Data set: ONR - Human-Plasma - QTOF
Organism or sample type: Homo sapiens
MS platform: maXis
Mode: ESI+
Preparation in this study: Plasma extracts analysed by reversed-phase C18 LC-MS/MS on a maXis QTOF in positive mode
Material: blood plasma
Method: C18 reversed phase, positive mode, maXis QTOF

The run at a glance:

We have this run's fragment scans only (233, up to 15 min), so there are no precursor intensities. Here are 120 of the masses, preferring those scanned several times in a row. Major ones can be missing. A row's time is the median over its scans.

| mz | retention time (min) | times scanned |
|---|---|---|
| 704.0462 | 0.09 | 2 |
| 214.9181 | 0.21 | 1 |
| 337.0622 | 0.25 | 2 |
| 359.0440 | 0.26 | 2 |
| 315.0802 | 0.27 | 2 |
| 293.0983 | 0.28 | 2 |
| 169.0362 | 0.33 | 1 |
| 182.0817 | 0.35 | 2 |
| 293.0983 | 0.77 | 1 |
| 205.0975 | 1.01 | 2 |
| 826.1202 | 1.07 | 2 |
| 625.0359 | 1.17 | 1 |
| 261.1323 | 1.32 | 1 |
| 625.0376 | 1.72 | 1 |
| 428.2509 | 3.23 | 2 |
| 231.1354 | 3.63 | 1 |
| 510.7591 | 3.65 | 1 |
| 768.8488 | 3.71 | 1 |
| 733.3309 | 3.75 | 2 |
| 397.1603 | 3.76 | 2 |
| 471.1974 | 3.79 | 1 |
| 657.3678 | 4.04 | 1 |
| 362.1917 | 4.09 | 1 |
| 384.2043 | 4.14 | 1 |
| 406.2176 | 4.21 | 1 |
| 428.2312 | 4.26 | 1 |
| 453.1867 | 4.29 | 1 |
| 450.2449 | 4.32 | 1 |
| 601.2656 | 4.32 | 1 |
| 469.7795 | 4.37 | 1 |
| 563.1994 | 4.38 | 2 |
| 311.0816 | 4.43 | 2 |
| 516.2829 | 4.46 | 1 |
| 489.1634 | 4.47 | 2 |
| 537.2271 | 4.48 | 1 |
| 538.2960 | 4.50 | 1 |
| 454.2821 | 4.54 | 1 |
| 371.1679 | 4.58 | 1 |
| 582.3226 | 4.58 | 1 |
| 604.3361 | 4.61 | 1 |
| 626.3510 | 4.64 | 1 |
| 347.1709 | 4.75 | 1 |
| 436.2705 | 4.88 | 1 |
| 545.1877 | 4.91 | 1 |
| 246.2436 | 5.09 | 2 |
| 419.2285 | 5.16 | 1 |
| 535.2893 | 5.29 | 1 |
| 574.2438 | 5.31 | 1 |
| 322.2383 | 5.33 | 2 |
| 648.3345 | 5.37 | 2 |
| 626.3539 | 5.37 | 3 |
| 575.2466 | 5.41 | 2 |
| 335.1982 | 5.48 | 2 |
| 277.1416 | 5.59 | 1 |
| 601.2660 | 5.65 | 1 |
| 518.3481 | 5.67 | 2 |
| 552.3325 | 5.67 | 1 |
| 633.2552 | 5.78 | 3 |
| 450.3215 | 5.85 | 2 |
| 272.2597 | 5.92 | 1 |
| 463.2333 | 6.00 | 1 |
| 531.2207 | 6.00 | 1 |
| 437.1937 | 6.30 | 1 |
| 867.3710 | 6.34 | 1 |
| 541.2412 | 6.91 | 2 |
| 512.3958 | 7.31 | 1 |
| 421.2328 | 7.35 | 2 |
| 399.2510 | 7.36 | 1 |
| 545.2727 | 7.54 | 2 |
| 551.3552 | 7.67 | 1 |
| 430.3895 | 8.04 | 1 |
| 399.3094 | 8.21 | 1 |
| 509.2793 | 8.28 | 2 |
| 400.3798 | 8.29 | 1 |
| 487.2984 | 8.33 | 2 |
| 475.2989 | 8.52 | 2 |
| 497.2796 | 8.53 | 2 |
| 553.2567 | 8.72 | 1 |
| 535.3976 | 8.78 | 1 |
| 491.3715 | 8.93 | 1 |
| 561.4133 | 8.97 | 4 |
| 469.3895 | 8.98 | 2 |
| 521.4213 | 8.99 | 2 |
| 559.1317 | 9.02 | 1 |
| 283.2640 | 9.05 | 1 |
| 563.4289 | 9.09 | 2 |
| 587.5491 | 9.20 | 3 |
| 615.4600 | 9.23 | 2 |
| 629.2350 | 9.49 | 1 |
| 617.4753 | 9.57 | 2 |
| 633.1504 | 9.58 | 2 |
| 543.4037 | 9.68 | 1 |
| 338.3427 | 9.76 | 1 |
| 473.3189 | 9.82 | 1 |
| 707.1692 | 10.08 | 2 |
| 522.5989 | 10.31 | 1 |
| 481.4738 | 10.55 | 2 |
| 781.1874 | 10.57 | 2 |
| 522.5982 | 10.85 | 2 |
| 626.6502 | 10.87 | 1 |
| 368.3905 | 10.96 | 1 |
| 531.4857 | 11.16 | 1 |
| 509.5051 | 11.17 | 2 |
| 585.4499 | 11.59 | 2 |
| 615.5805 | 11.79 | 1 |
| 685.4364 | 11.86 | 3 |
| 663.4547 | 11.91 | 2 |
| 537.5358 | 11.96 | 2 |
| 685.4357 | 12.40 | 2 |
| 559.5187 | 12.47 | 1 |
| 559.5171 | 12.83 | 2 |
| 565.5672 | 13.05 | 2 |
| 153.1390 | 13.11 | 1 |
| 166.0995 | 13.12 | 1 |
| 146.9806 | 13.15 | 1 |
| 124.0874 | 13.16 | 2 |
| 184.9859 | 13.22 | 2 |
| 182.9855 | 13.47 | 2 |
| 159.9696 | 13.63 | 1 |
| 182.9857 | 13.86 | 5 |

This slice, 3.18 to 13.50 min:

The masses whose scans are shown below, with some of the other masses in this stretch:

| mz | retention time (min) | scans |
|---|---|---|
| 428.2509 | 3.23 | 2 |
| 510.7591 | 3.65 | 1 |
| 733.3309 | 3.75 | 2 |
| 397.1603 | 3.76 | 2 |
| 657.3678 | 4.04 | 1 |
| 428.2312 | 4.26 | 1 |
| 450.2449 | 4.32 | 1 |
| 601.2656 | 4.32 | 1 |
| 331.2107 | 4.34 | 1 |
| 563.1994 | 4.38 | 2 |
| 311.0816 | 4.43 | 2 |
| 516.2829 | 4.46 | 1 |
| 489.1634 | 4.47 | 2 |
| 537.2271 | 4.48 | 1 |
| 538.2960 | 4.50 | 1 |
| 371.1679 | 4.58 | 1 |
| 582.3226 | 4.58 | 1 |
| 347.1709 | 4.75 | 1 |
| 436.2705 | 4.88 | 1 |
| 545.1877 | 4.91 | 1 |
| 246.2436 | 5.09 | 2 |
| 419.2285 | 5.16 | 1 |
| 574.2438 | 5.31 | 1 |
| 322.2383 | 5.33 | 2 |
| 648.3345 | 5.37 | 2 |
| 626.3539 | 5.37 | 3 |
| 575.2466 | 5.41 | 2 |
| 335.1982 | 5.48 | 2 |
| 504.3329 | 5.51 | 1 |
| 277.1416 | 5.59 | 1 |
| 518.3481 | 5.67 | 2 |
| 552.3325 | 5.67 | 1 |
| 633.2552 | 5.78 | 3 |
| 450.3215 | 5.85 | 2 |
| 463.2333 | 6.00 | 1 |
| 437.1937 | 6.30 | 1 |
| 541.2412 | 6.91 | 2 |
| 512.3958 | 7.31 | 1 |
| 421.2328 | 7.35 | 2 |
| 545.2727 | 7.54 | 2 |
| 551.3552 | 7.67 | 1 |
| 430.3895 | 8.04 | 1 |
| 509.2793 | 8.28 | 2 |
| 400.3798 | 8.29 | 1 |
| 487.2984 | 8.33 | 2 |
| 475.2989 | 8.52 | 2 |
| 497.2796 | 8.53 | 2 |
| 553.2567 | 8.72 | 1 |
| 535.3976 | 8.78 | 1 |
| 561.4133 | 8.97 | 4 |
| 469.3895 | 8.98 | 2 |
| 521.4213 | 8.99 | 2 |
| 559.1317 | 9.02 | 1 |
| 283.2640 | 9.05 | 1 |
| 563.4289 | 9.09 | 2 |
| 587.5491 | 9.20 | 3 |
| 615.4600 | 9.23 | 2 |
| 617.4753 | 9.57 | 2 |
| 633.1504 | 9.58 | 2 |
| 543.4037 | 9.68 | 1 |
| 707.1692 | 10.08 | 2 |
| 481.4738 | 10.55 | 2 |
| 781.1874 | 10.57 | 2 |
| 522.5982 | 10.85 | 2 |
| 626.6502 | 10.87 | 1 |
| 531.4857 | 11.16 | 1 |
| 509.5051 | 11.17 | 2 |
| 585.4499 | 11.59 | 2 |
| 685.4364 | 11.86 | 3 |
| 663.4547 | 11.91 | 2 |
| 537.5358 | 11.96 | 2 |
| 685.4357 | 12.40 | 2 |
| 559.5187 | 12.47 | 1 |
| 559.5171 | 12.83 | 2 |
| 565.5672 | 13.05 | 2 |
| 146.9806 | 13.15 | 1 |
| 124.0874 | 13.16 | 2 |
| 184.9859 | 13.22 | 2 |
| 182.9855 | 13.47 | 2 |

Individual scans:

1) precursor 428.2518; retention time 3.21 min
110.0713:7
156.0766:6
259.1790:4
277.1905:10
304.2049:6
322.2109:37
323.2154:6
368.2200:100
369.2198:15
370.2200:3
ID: By mass alone: 156.0766 C6H10N3O2+, 110.0713 C5H8N3+.

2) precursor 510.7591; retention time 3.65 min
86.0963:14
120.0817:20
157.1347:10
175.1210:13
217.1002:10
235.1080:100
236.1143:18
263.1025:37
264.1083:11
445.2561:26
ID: By mass alone: 157.1347 C8H17N2O+, 120.0817 C8H10N+, 86.0963 C5H12N+.

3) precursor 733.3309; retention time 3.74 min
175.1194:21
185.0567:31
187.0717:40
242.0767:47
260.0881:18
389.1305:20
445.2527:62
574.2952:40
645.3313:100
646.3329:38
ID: Not annotated.

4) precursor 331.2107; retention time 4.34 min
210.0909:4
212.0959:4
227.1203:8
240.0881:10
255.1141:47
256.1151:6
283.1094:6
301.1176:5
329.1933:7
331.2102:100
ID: Not annotated.

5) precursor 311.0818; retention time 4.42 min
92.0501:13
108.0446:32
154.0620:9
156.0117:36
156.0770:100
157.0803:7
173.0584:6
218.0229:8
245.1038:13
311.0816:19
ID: Likely Sulfadimethoxine, COc1cc(NS(=O)(=O)c2ccc(N)cc2)nc(OC)n1 (C12H14N4O4S, [M+H]+).
Structure candidates for C12H14N4O4S [M+H]+, most likely first:
  Sulfadimethoxine, COc1cc(NS(=O)(=O)c2ccc(N)cc2)nc(OC)n1: 0.79
  sulphamoprine, COc1cc(OC)nc(NS(=O)(=O)c2ccc(N)cc2)n1: 0.09
  Sulfadoxine, COc1ncnc(NS(=O)(=O)c2ccc(N)cc2)c1OC: 0.05
  other: 0.07
Peak assignments:
  m/z 92.0501 C6H6N+ from *c1ccc(N)cc1
  m/z 108.0446 C6H6NO+
  m/z 154.0620 C6H8N3O2+ from *Nc1cc(OC)nc(OC)n1
  m/z 156.0117 C6H6NO2S+ from *S(=O)(=O)c1ccc(N)cc1
  m/z 156.0770 C6H10N3O2+ from *Nc1cc(OC)nc(OC)n1
  m/z 218.0229 C6H8N3O4S+ from *S(=O)(=O)Nc1cc(OC)nc(OC)n1
  m/z 245.1038 C12H13N4O2+ (loss of H2O2S)
  m/z 311.0816 C12H15N4O4S+ precursor

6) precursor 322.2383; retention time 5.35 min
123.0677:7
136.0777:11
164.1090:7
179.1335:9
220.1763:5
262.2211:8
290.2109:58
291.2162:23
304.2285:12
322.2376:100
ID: Composition C19H32NO3+; not identified further. A better scan would help confirm this.

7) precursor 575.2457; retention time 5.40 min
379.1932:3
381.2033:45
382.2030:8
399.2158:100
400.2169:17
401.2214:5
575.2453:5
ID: Likely formula C28H40O11 ([M+Na]+, ion C28H40NaO11+).
Peak assignments:
  m/z 381.2033 C22H30NaO4+
  m/z 399.2158 C22H32NaO5+
  m/z 575.2453 C28H40NaO11+ precursor

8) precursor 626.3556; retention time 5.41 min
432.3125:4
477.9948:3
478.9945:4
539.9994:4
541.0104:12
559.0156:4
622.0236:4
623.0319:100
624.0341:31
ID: Composition C32H52NO11+; not identified further. Some main peaks are unassigned, so the spectrum may be mixed.

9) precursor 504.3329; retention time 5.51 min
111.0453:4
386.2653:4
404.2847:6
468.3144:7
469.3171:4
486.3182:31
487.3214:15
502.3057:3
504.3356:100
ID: Mass differences fit 2 H2O to 468.3144. By mass alone: 111.0453 C6H7O2+.

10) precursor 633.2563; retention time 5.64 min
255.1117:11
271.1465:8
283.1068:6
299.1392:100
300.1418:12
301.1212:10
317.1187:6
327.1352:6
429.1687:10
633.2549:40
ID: Best ion formula, uncertain: C33H37N4O9+.
Peak assignments:
  m/z 255.1117 C12H17NO5+•
  m/z 271.1465 C16H19N2O2+
  m/z 299.1392 C17H19N2O3+
  m/z 301.1212 C19H15N3O+•
  m/z 317.1187 C21H17O3+
  m/z 327.1352 C18H19N2O4+
  m/z 429.1687 C22H25N2O7+
  m/z 633.2549 C33H37N4O9+ precursor

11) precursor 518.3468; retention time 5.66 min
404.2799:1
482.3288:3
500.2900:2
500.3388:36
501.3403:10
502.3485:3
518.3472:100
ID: Best ion formula, uncertain: C30H48NO6+.
Peak assignments:
  m/z 404.2799 C24H38NO4+
  m/z 482.3288 C30H44NO4+ (loss of 2 H2O)
  m/z 500.3388 C30H46NO5+ (loss of H2O)
  m/z 518.3472 C30H48NO6+ precursor

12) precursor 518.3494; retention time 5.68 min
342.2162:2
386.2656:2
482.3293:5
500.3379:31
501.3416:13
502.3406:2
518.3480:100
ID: Best ion formula, uncertain: C30H48NO6+.
Peak assignments:
  m/z 482.3293 C30H44NO4+ (loss of 2 H2O)
  m/z 500.3379 C30H46NO5+ (loss of H2O)
  m/z 518.3480 C30H48NO6+ precursor

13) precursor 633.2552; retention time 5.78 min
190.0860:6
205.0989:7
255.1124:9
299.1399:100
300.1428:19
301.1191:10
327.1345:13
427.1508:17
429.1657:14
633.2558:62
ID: Best ion formula, uncertain: C33H37N4O9+.
Peak assignments:
  m/z 205.0989 C11H13N2O2+
  m/z 299.1399 C17H19N2O3+
  m/z 301.1191 C16H17N2O4+
  m/z 327.1345 C18H19N2O4+
  m/z 427.1508 C22H23N2O7+
  m/z 633.2558 C33H37N4O9+ precursor

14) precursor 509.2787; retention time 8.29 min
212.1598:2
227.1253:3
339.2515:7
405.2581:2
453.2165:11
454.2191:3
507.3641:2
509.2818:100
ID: Best ion formula, uncertain: C29H43NaO4P+. This ion alone may not settle the call.

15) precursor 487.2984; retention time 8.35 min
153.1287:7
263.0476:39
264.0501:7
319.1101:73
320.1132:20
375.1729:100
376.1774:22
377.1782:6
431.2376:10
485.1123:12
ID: Tentatively CC(C)(C)c1cc2c(c(C(C)(C)C)c1)OP(=O)(O)Oc1c(cc(C(C)(C)C)cc1C(C)(C)C)C2 (C29H43O4P, [M+H]+).
Structure candidates for C29H43O4P [M+H]+, most likely first:
  CC(C)(C)c1cc2c(c(C(C)(C)C)c1)OP(=O)(O)Oc1c(cc(C(C)(C)C)cc1C(C)(C)C)C2: 0.58
  other: 0.42
Peak assignments:
  m/z 153.1287 C10H17O+
  m/z 263.0476 C13H12O4P+
  m/z 319.1101 C17H20O4P+
  m/z 375.1729 C21H28O4P+
  m/z 431.2376 C25H36O4P+ (loss of C4H8)

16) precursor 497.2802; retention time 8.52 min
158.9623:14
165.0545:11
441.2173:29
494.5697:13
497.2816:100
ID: Best ion formula, uncertain: C32H37N2O3+. A better scan would help confirm this.
Peak assignments:
  m/z 165.0545 C9H9O3+
  m/z 441.2173 C28H29N2O3+ (loss of C4H8)
  m/z 497.2816 C32H37N2O3+ precursor

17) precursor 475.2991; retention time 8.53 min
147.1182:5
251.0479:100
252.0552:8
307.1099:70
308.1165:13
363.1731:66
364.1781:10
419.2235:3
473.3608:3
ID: Likely formula C28H43O4P ([M+H]+, ion C28H44O4P+).
Peak assignments:
  m/z 147.1182 C11H15+
  m/z 251.0479 C12H12O4P+
  m/z 307.1099 C16H20O4P+
  m/z 363.1731 C20H28O4P+

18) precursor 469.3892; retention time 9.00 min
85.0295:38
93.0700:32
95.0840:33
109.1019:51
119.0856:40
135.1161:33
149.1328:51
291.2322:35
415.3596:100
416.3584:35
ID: Best ion formula, uncertain: C28H53O5+.
Peak assignments:
  m/z 85.0295 C4H5O2+
  m/z 93.0700 C7H9+
  m/z 109.1019 C8H13+
  m/z 119.0856 C9H11+
  m/z 149.1328 C11H17+
  m/z 415.3596 C28H47O2+ (loss of 3 H2O)

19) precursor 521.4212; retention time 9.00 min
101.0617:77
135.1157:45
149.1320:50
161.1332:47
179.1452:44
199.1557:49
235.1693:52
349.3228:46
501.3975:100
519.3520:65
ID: Best ion formula, uncertain: C32H57O5+.

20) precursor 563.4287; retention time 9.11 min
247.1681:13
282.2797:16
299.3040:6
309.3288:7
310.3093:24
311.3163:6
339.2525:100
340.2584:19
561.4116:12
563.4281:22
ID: Likely formula C32H60O6 ([M+Na]+, ion C32H60NaO6+). A better scan would help confirm this.
Peak assignments:
  m/z 247.1681 C14H24NaO2+
  m/z 563.4281 C32H60NaO6+ precursor

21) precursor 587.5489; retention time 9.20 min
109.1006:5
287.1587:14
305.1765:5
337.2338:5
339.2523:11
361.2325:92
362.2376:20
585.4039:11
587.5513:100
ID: Composition C36H72N2NaO2+; not identified further. This ion alone may not settle the call. Some main peaks are unassigned, so the spectrum may be mixed.

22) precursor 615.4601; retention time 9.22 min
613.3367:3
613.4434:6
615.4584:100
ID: Best ion formula, uncertain: C36H64NaO6+. A better scan would help confirm this.

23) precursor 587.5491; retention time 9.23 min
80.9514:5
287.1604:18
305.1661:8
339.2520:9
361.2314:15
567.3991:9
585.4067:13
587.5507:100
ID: Composition C36H72N2NaO2+; not identified further. This ion alone may not settle the call.

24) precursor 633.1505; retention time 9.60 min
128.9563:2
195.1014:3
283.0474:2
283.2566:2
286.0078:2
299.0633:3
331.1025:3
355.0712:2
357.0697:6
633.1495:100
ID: Reads as siloxane background ion. A better scan would help confirm this.

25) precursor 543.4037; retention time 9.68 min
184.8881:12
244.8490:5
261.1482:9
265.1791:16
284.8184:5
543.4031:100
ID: Best ion formula, uncertain: C32H56NaO5+. This ion alone may not settle the call.
Peak assignments:
  m/z 265.1791 C14H26NaO3+
  m/z 543.4031 C32H56NaO5+ precursor

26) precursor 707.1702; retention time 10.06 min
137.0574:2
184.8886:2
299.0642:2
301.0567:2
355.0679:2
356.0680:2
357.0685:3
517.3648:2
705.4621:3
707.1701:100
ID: Reads as siloxane background ion. A better scan would help confirm this.

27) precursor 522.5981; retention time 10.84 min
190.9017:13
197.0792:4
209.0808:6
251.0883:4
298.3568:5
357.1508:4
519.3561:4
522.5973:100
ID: Best ion formula, uncertain: C36H76N+.

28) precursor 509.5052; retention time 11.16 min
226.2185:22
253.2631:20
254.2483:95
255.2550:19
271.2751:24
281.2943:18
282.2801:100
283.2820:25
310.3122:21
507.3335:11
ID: Tentatively N-[2-(tetradecanoylamino)ethyl]hexadecanamide, CCCCCCCCCCCCCCCC(=O)NCCNC(=O)CCCCCCCCCCCCC or a related isomer (C32H64N2O2, [M+H]+).
Peak assignments:
  m/z 226.2185 C14H28NO+
  m/z 254.2483 C16H32NO+
  m/z 271.2751 C16H35N2O+
  m/z 282.2801 C18H36NO+
  m/z 310.3122 C20H40NO+

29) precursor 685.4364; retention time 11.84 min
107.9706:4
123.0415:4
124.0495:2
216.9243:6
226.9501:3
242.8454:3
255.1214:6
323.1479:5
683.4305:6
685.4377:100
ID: Composition C42H63NaO4P+; not identified further. This ion alone may not settle the call.

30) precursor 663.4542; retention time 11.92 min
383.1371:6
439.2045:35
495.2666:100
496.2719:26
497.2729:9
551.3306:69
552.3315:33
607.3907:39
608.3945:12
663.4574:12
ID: C42H63O4P, seen as [M+H]+. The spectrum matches Tris(2,4-di-tert-butylphenyl)phosphate, O(c1ccc(C(C)(C)C)cc1C(C)(C)C)P(=O)(Oc1ccc(C(C)(C)C)cc1C(C)(C)C)Oc1ccc(C(C)(C)C)cc1C(C)(C)C (MSI level 2).
Peak assignments:
  m/z 439.2045 C26H32O4P+
  m/z 495.2666 C30H40O4P+
  m/z 551.3306 C34H48O4P+
  m/z 607.3907 C38H56O4P+ (loss of C4H8)
  m/z 663.4574 C42H64O4P+ precursor

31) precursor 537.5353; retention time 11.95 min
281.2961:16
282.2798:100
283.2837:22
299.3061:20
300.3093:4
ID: Tentatively N-[2-(hexadecanoylamino)ethyl]hexadecanamide, CCCCCCCCCCCCCCCC(=O)NCCNC(=O)CCCCCCCCCCCCCCC or a related isomer (C34H68N2O2, [M+H]+). Likely class: Fatty Acyls.
Peak assignments:
  m/z 281.2961 C18H37N2+
  m/z 282.2798 C18H36NO+
  m/z 299.3061 C18H39N2O+

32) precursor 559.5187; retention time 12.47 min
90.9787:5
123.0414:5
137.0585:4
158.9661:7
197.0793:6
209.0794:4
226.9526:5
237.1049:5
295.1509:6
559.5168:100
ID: Reads as inorganic or metal-containing ion. A better scan would help confirm this.

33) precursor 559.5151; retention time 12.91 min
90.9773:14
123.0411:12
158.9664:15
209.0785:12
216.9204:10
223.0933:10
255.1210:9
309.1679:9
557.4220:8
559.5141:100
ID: Reads as inorganic or metal-containing ion. A better scan would help confirm this.

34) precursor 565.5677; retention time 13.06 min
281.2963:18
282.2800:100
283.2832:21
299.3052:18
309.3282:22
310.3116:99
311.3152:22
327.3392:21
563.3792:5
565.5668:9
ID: Likely N-[2-(hexadecanoylamino)ethyl]octadecanamide, CCCCCCCCCCCCCCCCCC(=O)NCCNC(=O)CCCCCCCCCCCCCCC or a close isomer (C36H72N2O2, [M+H]+).
Peak assignments:
  m/z 281.2963 C18H37N2+
  m/z 282.2800 C18H36NO+
  m/z 309.3282 C20H41N2+
  m/z 310.3116 C20H40NO+
  m/z 327.3392 C20H43N2O+
  m/z 565.5668 C36H73N2O2+ precursor

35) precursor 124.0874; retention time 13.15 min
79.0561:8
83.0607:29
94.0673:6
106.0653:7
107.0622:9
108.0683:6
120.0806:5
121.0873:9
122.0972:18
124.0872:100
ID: Composition C6H10N3+; not identified further.

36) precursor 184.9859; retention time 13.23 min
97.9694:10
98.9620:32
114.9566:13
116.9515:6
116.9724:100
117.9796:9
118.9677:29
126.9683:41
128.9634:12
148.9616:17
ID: Reads as inorganic or metal-containing ion.

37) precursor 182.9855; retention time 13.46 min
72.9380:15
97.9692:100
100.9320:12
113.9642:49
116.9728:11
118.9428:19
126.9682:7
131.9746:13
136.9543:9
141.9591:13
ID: Reads as inorganic or metal-containing ion.

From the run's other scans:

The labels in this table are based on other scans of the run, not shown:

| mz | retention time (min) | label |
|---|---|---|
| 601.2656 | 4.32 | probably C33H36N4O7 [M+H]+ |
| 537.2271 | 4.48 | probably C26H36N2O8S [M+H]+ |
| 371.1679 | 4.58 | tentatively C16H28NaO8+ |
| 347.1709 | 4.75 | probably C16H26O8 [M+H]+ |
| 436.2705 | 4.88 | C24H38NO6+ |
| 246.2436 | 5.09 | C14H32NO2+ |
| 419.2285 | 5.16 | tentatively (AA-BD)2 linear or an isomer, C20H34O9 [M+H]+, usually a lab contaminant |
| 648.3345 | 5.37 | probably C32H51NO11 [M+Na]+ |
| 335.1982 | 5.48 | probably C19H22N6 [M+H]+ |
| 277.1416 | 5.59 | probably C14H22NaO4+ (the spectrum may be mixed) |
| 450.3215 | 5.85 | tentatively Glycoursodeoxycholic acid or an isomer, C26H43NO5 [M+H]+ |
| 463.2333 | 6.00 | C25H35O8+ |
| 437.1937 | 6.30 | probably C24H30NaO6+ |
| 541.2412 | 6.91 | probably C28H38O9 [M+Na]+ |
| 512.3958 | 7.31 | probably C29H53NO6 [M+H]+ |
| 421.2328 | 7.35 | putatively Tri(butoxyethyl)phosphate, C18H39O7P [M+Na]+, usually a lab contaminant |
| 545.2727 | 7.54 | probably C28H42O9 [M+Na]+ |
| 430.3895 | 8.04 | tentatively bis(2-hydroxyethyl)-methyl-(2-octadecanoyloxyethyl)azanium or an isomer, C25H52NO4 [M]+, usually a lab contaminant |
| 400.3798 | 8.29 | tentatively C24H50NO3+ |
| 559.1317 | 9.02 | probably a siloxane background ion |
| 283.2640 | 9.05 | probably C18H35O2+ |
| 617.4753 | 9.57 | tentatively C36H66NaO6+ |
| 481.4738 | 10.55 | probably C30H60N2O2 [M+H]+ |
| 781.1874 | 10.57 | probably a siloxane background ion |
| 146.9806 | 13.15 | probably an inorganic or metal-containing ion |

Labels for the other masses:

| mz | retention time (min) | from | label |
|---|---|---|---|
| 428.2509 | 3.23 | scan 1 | unknown |
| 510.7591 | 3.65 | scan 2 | unknown |
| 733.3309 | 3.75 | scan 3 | unknown |
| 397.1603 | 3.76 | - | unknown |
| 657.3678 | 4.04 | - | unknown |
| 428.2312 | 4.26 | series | likely a PEG-type polymer or detergent, in a series 44.026 Da apart in neutral mass |
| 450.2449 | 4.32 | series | likely a PEG-type polymer or detergent, in a series 44.026 Da apart in neutral mass |
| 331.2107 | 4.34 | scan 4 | unknown |
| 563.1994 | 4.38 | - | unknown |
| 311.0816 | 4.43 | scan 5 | likely Sulfadimethoxine, C12H14N4O4S [M+H]+, often an added standard |
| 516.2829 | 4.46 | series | likely a PEG-type polymer or detergent, in a series 44.026 Da apart in neutral mass |
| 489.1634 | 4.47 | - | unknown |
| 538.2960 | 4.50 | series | likely a PEG-type polymer or detergent, in a series 44.026 Da apart in neutral mass |
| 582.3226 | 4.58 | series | likely a PEG-type polymer or detergent, in a series 44.026 Da apart in neutral mass |
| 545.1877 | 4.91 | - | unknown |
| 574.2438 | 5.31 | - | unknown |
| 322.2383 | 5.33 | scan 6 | probably C19H32NO3+ |
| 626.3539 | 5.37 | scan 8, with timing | probably [M+H]+ of the molecule that gives 648.3345 (C32H51NO11) |
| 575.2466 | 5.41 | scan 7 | probably C28H40O11 [M+Na]+ |
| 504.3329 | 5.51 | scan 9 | unknown |
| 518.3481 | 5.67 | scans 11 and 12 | tentatively C30H48NO6+ |
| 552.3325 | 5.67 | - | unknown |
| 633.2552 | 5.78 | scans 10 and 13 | tentatively C33H37N4O9+ |
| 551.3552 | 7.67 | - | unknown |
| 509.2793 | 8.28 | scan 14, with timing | probably [M+Na]+ of the molecule that gives 487.2984 (C29H43O4P), usually a lab contaminant |
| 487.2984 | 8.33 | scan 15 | tentatively CC(C)(C)c1cc2c(c(C(C)(C)C)c1)OP(=O)(O)Oc1c(cc(C(C)(C)C)cc1C(C)(C)C)C2, C29H43O4P [M+H]+, usually a lab contaminant |
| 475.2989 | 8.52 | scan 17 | probably C28H43O4P [M+H]+ |
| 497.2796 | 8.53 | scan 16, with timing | tentatively C32H37N2O3+, though it may just be [M+Na]+ of the molecule that gives 475.2989 (C28H43O4P) |
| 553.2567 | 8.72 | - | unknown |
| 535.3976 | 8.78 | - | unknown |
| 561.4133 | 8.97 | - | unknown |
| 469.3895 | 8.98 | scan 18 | tentatively C28H53O5+ |
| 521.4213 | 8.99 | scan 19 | tentatively C32H57O5+ |
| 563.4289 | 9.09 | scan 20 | probably C32H60O6 [M+Na]+ |
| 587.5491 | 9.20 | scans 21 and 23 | probably C36H72N2NaO2+ (the spectrum may be mixed) |
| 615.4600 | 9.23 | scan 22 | tentatively C36H64NaO6+ |
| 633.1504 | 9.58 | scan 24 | probably a siloxane background ion |
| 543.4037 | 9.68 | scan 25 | tentatively C32H56NaO5+ |
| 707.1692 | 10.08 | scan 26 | probably a siloxane background ion |
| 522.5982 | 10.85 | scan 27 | tentatively C36H76N+ |
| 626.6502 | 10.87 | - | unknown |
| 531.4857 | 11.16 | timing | probably [M+Na]+ of the molecule that gives 509.5051 (C32H64N2O2), usually a lab contaminant |
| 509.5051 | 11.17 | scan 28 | tentatively N-[2-(tetradecanoylamino)ethyl]hexadecanamide or an isomer, C32H64N2O2 [M+H]+, usually a lab contaminant |
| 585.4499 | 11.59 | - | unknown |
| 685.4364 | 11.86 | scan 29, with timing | probably [M+Na]+ of the molecule that gives 663.4547 (putatively Tris(2,4-di-tert-butylphenyl)phosphate), usually a lab contaminant |
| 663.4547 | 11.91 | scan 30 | putatively Tris(2,4-di-tert-butylphenyl)phosphate, C42H63O4P [M+H]+, usually a lab contaminant |
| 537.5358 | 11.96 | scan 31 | tentatively N-[2-(hexadecanoylamino)ethyl]hexadecanamide or an isomer, C34H68N2O2 [M+H]+, usually a lab contaminant |
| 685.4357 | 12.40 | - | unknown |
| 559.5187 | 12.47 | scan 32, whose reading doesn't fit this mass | unknown |
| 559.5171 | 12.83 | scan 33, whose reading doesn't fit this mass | unknown |
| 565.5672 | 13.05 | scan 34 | likely N-[2-(hexadecanoylamino)ethyl]octadecanamide or an isomer, C36H72N2O2 [M+H]+, usually a lab contaminant |
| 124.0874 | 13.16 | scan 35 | probably C6H10N3+ |
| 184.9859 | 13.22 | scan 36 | probably an inorganic or metal-containing ion |
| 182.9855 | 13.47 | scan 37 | probably an inorganic or metal-containing ion |

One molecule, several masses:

- At 5.37 min, 2 masses probably come from one molecule, C32H51NO11: 648.3345 [M+Na]+ and 626.3539 [M+H]+.
- At 8.33 min, 2 masses probably come from one molecule, tentatively CC(C)(C)c1cc2c(c(C(C)(C)C)c1)OP(=O)(O)Oc1c(cc(C(C)(C)C)cc1C(C)(C)C)C2 (C29H43O4P), usually a lab contaminant: 487.2984 [M+H]+ and 509.2793 [M+Na]+.
- At 11.17 min, 2 masses probably come from one molecule, tentatively N-[2-(tetradecanoylamino)ethyl]hexadecanamide or an isomer (C32H64N2O2), usually a lab contaminant: 509.5051 [M+H]+ and 531.4857 [M+Na]+.
- At 11.91 min, 2 masses probably come from one molecule, putatively Tris(2,4-di-tert-butylphenyl)phosphate (C42H63O4P), usually a lab contaminant: 663.4547 [M+H]+ and 685.4364 [M+Na]+.